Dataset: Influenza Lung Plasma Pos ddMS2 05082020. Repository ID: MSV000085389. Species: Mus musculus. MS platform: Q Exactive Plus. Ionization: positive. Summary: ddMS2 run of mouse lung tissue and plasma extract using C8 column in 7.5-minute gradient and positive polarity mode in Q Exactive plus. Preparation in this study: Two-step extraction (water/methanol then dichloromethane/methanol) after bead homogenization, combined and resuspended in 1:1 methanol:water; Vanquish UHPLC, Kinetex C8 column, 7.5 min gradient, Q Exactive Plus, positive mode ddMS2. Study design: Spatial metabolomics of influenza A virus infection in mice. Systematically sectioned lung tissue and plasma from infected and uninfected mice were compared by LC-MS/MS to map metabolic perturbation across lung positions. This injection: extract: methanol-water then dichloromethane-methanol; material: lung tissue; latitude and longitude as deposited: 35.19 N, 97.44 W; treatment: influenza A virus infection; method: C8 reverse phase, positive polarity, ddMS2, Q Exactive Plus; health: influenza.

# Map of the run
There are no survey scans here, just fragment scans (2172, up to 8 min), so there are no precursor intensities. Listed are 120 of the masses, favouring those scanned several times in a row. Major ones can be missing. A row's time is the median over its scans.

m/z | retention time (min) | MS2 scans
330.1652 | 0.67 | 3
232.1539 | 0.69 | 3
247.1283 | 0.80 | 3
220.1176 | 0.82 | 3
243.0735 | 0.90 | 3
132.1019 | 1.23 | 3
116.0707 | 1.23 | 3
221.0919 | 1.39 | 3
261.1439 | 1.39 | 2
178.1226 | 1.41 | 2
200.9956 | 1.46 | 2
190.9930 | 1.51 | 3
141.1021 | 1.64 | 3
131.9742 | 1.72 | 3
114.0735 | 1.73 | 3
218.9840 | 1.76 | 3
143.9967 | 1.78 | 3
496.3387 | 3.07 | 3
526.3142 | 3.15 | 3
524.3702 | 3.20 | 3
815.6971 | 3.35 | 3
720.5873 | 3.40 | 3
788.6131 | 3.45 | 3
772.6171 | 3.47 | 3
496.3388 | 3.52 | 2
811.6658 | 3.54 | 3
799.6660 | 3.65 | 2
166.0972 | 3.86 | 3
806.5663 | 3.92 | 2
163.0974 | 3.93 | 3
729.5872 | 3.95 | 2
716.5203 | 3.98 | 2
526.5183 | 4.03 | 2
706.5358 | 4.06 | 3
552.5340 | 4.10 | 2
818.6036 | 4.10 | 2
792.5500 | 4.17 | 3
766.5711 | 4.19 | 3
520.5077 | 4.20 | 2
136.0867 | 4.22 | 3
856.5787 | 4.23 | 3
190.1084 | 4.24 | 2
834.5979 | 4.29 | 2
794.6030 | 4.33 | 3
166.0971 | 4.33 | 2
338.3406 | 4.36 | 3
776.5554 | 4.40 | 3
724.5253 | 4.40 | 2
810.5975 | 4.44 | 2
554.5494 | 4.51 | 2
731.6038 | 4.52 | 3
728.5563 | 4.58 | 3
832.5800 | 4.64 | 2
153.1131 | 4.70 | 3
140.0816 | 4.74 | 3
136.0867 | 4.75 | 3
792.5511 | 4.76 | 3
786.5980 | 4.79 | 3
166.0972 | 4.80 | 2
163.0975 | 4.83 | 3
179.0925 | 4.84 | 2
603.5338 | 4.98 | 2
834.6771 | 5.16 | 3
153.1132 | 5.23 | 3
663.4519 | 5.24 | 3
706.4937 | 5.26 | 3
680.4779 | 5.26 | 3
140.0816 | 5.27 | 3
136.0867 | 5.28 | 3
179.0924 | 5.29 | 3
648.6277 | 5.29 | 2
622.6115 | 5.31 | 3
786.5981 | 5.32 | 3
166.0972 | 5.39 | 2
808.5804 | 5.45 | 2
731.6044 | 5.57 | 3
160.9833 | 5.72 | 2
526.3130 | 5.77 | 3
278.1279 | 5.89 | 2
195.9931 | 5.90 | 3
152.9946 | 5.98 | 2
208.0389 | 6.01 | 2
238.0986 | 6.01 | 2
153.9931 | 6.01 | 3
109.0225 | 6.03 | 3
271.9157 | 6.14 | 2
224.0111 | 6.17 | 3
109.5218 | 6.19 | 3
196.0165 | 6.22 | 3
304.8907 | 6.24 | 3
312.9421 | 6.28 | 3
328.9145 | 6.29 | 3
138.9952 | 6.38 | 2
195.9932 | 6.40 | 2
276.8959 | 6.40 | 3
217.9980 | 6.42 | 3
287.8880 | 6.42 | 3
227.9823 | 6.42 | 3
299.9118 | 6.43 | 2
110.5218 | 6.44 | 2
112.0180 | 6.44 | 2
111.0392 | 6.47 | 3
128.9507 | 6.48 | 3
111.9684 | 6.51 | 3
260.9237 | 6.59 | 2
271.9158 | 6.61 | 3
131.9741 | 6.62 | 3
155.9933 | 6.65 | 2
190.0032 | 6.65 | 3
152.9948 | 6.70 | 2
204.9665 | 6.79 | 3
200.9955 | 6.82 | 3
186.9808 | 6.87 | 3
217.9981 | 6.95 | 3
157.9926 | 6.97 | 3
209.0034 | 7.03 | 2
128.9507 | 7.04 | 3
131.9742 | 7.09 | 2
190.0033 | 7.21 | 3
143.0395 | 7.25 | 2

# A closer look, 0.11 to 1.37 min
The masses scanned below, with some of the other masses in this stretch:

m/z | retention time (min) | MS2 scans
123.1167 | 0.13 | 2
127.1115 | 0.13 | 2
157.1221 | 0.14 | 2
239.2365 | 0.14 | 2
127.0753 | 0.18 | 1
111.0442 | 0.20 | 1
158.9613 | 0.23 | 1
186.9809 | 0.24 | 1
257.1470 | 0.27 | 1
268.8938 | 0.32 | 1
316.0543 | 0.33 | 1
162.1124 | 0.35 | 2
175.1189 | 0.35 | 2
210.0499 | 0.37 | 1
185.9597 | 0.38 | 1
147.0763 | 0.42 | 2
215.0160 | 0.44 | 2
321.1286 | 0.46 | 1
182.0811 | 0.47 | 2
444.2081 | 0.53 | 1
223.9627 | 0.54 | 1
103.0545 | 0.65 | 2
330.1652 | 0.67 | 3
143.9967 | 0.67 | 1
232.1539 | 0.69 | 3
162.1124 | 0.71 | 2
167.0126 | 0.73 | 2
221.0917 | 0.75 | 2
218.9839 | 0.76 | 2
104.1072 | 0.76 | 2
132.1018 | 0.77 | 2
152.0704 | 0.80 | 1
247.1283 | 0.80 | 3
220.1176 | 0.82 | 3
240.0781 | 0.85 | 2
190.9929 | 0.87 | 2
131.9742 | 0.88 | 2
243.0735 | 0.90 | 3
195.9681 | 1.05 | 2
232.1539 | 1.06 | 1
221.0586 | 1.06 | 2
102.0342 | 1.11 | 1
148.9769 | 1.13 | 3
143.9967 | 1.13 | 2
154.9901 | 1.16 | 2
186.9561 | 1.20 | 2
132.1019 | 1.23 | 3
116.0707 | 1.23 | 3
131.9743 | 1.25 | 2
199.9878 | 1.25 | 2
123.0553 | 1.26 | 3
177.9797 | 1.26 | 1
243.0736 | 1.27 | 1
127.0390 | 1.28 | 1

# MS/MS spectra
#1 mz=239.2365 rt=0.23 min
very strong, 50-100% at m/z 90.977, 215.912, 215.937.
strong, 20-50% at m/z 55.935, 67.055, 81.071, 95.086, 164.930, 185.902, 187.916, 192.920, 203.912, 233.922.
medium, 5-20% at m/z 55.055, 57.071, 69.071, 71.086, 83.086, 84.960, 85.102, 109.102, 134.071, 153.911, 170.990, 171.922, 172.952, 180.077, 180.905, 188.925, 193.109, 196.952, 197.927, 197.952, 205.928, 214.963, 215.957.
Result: Composition C16H31O+; not identified further. This scan alone may not settle the call. Some main peaks are unassigned, so the spectrum may be mixed.

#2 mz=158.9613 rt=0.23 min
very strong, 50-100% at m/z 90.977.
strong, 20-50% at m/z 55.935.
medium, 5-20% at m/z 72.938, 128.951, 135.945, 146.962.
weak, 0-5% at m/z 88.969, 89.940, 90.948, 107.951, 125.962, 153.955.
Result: Reads as salt cluster ion. (p = 0.80)

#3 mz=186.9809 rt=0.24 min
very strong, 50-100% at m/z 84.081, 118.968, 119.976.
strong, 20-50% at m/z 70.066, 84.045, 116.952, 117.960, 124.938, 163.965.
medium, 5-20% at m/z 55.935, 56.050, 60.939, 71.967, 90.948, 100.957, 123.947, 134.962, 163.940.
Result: Reads as inorganic or metal-containing ion. (p = 0.80)

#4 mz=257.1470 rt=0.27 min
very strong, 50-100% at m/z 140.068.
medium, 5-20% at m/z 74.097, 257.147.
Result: Composition C10H22N2NaO4+; not identified further. (p = 0.96). Class: Carboxylic acids and derivatives.
Fragment ions:
  257.147: C10H22N2NaO4+ precursor
  140.068: C5H11NNaO2+
  74.097: C4H12N+

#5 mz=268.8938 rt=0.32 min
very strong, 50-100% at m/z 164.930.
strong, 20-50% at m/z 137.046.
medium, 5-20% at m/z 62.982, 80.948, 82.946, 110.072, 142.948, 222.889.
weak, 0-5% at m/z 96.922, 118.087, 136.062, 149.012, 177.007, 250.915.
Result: Losses from the precursor: CH2O2 to 222.889.

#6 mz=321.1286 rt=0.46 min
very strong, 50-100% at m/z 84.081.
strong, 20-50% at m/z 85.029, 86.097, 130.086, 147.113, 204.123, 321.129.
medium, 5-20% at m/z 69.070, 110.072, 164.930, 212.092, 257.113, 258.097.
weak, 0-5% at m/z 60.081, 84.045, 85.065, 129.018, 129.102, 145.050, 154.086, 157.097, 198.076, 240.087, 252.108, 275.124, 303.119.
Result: Likely formula C12H20N2O8 ([M+H]+, ion C12H21N2O8+). (p = 1.00). Class: Carboxylic acids and derivatives.
Fragment ions:
  321.129: C12H21N2O8+ precursor
  303.119: C12H19N2O7+ (loss of H2O)
  275.124: C11H19N2O6+ (loss of CH2O2)
  257.113: C11H17N2O5+ (loss of CH2O2 + H2O)
  212.092: C10H14NO4+
  204.123: C9H18NO4+
  157.097: C7H13N2O2+
  147.113: C6H15N2O2+
  130.086: C6H12NO2+
  129.102: C6H13N2O+
  129.018: C5H5O4+
  86.097: C5H12N+
  85.029: C4H5O2+
  84.081: C5H10N+
  69.070: C5H9+
Ranked candidates for C12H20N2O8 [M+H]+:
  NC(CCCCNC(=O)C(O)(CC(=O)O)CC(=O)O)C(=O)O, p=18%
  NCCCCC(NC(=O)C(O)(CC(=O)O)CC(=O)O)C(=O)O (in silico), p=4%
  NCCCCC(N)C(=O)OC(=O)CC(O)(CC(=O)O)C(=O)O, p=4%
  none of these, p=74%

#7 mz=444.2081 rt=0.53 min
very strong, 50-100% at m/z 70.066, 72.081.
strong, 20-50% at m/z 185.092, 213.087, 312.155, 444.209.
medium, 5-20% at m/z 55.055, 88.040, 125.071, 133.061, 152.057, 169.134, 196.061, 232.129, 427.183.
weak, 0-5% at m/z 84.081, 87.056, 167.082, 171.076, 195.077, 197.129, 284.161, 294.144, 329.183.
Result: Likely formula C18H29N5O8 ([M+H]+, ion C18H30N5O8+). (p = 0.99). Class: Polypeptides.
Fragment ions:
  444.209: C18H30N5O8+ precursor
  427.183: C18H27N4O8+ (loss of NH3)
  329.183: C14H25N4O5+
  312.155: C14H22N3O5+
  196.061: C9H10NO4+
  185.092: C8H13N2O3+
  171.076: C7H11N2O3+
  169.134: C9H17N2O+
  167.082: C8H11N2O2+
  152.057: C5H6N5O+
  133.061: C4H9N2O3+
  125.071: C6H9N2O+
  88.040: C3H6NO2+
  72.081: C4H10N+
  70.066: C4H8N+
  55.055: C4H7+
Ranked candidates for C18H29N5O8 [M+H]+:
  CC(C)C(NC(=O)C1CCCN1C(=O)C(N)CC(=O)O)C(=O)NC(CC(N)=O)C(=O)O (in silico), p=18%
  none of these, p=82%

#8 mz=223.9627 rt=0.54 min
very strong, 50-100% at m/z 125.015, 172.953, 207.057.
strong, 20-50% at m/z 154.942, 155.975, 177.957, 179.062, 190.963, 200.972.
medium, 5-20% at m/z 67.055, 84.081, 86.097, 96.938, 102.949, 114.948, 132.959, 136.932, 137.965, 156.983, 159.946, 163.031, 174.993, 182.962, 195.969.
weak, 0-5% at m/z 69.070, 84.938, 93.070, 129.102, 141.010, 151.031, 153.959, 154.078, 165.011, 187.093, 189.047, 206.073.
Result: Losses from the precursor: CO to 195.969.

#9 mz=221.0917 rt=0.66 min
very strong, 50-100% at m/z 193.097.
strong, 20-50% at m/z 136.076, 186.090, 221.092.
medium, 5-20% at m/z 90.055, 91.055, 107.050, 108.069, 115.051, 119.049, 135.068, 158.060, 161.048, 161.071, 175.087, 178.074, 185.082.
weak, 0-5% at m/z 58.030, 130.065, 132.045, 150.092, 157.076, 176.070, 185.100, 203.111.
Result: Ion formula probably C11H13N2O3+. (p = 0.71).
Fragment ions:
  221.092: C11H13N2O3+ precursor
  193.097: C10H13N2O2+ (loss of CO)
  175.087: C10H11N2O+ (loss of CH2O2)
  161.071: C9H9N2O+ (loss of C2H4O2)
  158.060: C10H8NO+ (loss of CH5NO2)
  136.076: C8H10NO+ (loss of C3H3NO2)
  135.068: C8H9NO+•
  132.045: C8H6NO+ (loss of C3H7NO2)
  130.065: C9H8N+ (loss of C2H5NO3)
  119.049: C8H7O+
  115.051: C4H7N2O2+
  107.050: C7H7O+
  91.055: C7H7+
  90.055: C3H8NO2+
  58.030: C2H4NO+
Ranked candidates for C11H12N2O3 [M+H]+:
  O=C1CNC(=O)C(Cc2ccc(O)cc2)N1, p=21%
  none of these, p=79%

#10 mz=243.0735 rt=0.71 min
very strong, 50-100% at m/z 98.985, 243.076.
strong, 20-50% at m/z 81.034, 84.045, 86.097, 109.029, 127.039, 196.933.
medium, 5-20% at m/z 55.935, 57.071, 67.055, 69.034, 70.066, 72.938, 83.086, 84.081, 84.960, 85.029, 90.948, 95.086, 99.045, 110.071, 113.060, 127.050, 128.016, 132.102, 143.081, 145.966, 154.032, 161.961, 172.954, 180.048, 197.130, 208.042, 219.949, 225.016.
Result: Ion formula probably C11H12N2NaO3+. This ion alone may not settle the call. (p = 0.78).
Fragment ions:
  243.076: C11H12N2NaO3+ precursor
  127.050: C5H7N2O2+
  127.039: C6H7O3+
  113.060: C6H9O2+
  109.029: C6H5O2+
  99.045: C5H7O2+
  95.086: C7H11+
  85.029: C4H5O2+
  84.081: C5H10N+
  84.045: C4H6NO+
  81.034: C5H5O+
  70.066: C4H8N+
  69.034: C4H5O+
  67.055: C5H7+
  57.071: C4H9+

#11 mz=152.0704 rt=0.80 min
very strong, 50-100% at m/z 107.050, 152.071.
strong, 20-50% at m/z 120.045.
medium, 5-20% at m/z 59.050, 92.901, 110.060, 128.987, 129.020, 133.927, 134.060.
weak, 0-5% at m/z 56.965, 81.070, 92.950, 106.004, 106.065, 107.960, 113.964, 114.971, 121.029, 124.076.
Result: Composition C8H10NO2+; not identified further. (p = 1.00).
Fragment ions:
  152.071: C8H10NO2+ precursor
  134.060: C8H8NO+ (loss of H2O)
  121.029: C7H5O2+ (loss of CH5N)
  120.045: C7H6NO+ (loss of CH4O)
  110.060: C6H8NO+ (loss of C2H2O)
  107.050: C7H7O+ (loss of CH3NO)
  59.050: C3H7O+ (loss of C5H3NO)

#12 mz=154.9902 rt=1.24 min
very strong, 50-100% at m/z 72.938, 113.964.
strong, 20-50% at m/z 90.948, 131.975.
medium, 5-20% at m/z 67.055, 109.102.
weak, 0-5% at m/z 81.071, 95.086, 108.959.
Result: Reads as inorganic or metal-containing ion. (p = 0.80)

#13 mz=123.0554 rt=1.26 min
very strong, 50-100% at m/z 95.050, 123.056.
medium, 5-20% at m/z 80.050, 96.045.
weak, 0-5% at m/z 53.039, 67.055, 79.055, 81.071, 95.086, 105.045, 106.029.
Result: Composition C6H7N2O+; not identified further.

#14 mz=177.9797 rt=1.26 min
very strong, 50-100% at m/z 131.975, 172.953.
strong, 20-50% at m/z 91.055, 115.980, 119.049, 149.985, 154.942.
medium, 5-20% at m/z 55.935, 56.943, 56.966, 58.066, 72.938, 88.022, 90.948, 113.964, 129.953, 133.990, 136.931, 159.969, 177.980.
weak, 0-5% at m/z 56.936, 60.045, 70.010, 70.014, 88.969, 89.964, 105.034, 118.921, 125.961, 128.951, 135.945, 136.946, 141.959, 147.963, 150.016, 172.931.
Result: Reads as inorganic or metal-containing ion. (p = 0.80)

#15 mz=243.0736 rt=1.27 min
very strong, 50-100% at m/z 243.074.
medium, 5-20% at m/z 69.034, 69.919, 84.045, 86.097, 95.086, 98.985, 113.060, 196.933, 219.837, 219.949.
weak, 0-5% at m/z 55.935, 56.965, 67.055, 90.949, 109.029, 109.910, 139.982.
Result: Ion formula probably C11H12N2NaO3+. This ion alone may not settle the call.

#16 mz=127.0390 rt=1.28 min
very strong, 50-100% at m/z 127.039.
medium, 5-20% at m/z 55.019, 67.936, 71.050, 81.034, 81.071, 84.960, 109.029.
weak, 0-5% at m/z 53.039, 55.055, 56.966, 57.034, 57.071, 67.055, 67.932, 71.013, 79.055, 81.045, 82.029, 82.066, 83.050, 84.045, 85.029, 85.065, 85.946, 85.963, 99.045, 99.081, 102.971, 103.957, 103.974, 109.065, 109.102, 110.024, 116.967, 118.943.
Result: Composition C6H7O3+; not identified further.

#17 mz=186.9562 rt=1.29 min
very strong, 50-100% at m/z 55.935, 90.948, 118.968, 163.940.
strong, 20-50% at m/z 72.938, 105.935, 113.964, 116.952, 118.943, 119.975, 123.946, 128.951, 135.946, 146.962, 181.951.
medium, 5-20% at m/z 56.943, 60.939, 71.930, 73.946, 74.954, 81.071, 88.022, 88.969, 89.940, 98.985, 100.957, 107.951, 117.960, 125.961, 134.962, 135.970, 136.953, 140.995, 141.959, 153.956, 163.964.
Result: Reads as inorganic or metal-containing ion. (p = 0.80)

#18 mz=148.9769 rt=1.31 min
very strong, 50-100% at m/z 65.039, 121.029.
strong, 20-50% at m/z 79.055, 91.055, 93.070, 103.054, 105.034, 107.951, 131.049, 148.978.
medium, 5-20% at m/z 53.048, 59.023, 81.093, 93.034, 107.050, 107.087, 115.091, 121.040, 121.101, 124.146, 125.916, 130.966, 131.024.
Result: Unassigned.

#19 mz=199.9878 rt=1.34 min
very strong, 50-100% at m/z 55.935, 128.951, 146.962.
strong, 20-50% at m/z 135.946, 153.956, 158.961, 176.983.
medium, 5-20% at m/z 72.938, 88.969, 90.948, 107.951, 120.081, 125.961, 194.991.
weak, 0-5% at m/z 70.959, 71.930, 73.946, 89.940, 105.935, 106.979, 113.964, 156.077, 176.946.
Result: Reads as inorganic or metal-containing ion. (p = 0.80)

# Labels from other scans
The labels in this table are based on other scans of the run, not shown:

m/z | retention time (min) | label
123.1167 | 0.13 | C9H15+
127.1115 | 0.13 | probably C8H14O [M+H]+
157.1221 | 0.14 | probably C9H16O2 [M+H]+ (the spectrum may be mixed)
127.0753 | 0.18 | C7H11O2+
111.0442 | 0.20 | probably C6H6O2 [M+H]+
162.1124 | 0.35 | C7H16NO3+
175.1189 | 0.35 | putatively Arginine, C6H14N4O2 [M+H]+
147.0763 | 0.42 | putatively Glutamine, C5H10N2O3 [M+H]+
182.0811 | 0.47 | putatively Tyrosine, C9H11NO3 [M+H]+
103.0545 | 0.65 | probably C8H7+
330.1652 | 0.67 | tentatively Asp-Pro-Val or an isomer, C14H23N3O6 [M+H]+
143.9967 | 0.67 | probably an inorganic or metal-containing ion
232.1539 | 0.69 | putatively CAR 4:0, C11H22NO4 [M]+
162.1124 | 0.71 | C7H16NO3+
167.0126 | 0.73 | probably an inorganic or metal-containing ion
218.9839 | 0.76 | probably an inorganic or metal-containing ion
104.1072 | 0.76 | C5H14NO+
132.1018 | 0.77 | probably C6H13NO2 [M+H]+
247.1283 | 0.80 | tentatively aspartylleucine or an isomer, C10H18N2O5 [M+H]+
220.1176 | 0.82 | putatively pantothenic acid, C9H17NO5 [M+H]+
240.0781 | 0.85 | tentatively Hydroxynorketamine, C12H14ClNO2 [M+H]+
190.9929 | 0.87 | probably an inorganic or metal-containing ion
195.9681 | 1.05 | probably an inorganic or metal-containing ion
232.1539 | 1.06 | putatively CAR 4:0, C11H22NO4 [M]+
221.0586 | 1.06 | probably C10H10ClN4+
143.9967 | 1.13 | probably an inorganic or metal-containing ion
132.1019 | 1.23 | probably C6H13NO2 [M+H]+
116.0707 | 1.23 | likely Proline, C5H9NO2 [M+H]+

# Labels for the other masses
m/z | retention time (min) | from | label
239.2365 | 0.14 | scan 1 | probably C16H31O+ (the spectrum may be mixed)
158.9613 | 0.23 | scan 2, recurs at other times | probably a salt cluster ion (perhaps background, or a peak's tail)
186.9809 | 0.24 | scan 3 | probably an inorganic or metal-containing ion
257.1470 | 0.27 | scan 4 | C10H22N2NaO4+
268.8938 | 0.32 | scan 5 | unknown
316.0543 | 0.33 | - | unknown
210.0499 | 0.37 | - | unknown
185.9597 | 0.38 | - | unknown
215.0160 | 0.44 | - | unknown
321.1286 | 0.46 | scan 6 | probably C12H20N2O8 [M+H]+
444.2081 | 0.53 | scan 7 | probably C18H29N5O8 [M+H]+
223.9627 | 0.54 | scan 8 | unknown
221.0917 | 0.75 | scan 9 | tentatively C11H13N2O3+
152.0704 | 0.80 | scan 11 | C8H10NO2+
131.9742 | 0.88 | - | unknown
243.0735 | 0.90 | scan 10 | tentatively C11H12N2NaO3+
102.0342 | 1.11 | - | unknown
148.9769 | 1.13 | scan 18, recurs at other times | unknown (perhaps background, or a peak's tail)
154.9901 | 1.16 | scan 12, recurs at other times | probably an inorganic or metal-containing ion (perhaps background, or a peak's tail)
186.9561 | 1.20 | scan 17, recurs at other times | probably an inorganic or metal-containing ion (perhaps background, or a peak's tail)
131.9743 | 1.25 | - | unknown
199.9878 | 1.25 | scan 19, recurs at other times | probably an inorganic or metal-containing ion (perhaps background, or a peak's tail)
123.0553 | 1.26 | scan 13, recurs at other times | probably C6H7N2O+ (perhaps background, or a peak's tail)
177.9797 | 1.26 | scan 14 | probably an inorganic or metal-containing ion
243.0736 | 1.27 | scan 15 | tentatively C11H12N2NaO3+
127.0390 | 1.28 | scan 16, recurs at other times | probably C6H7O3+ (perhaps background, or a peak's tail)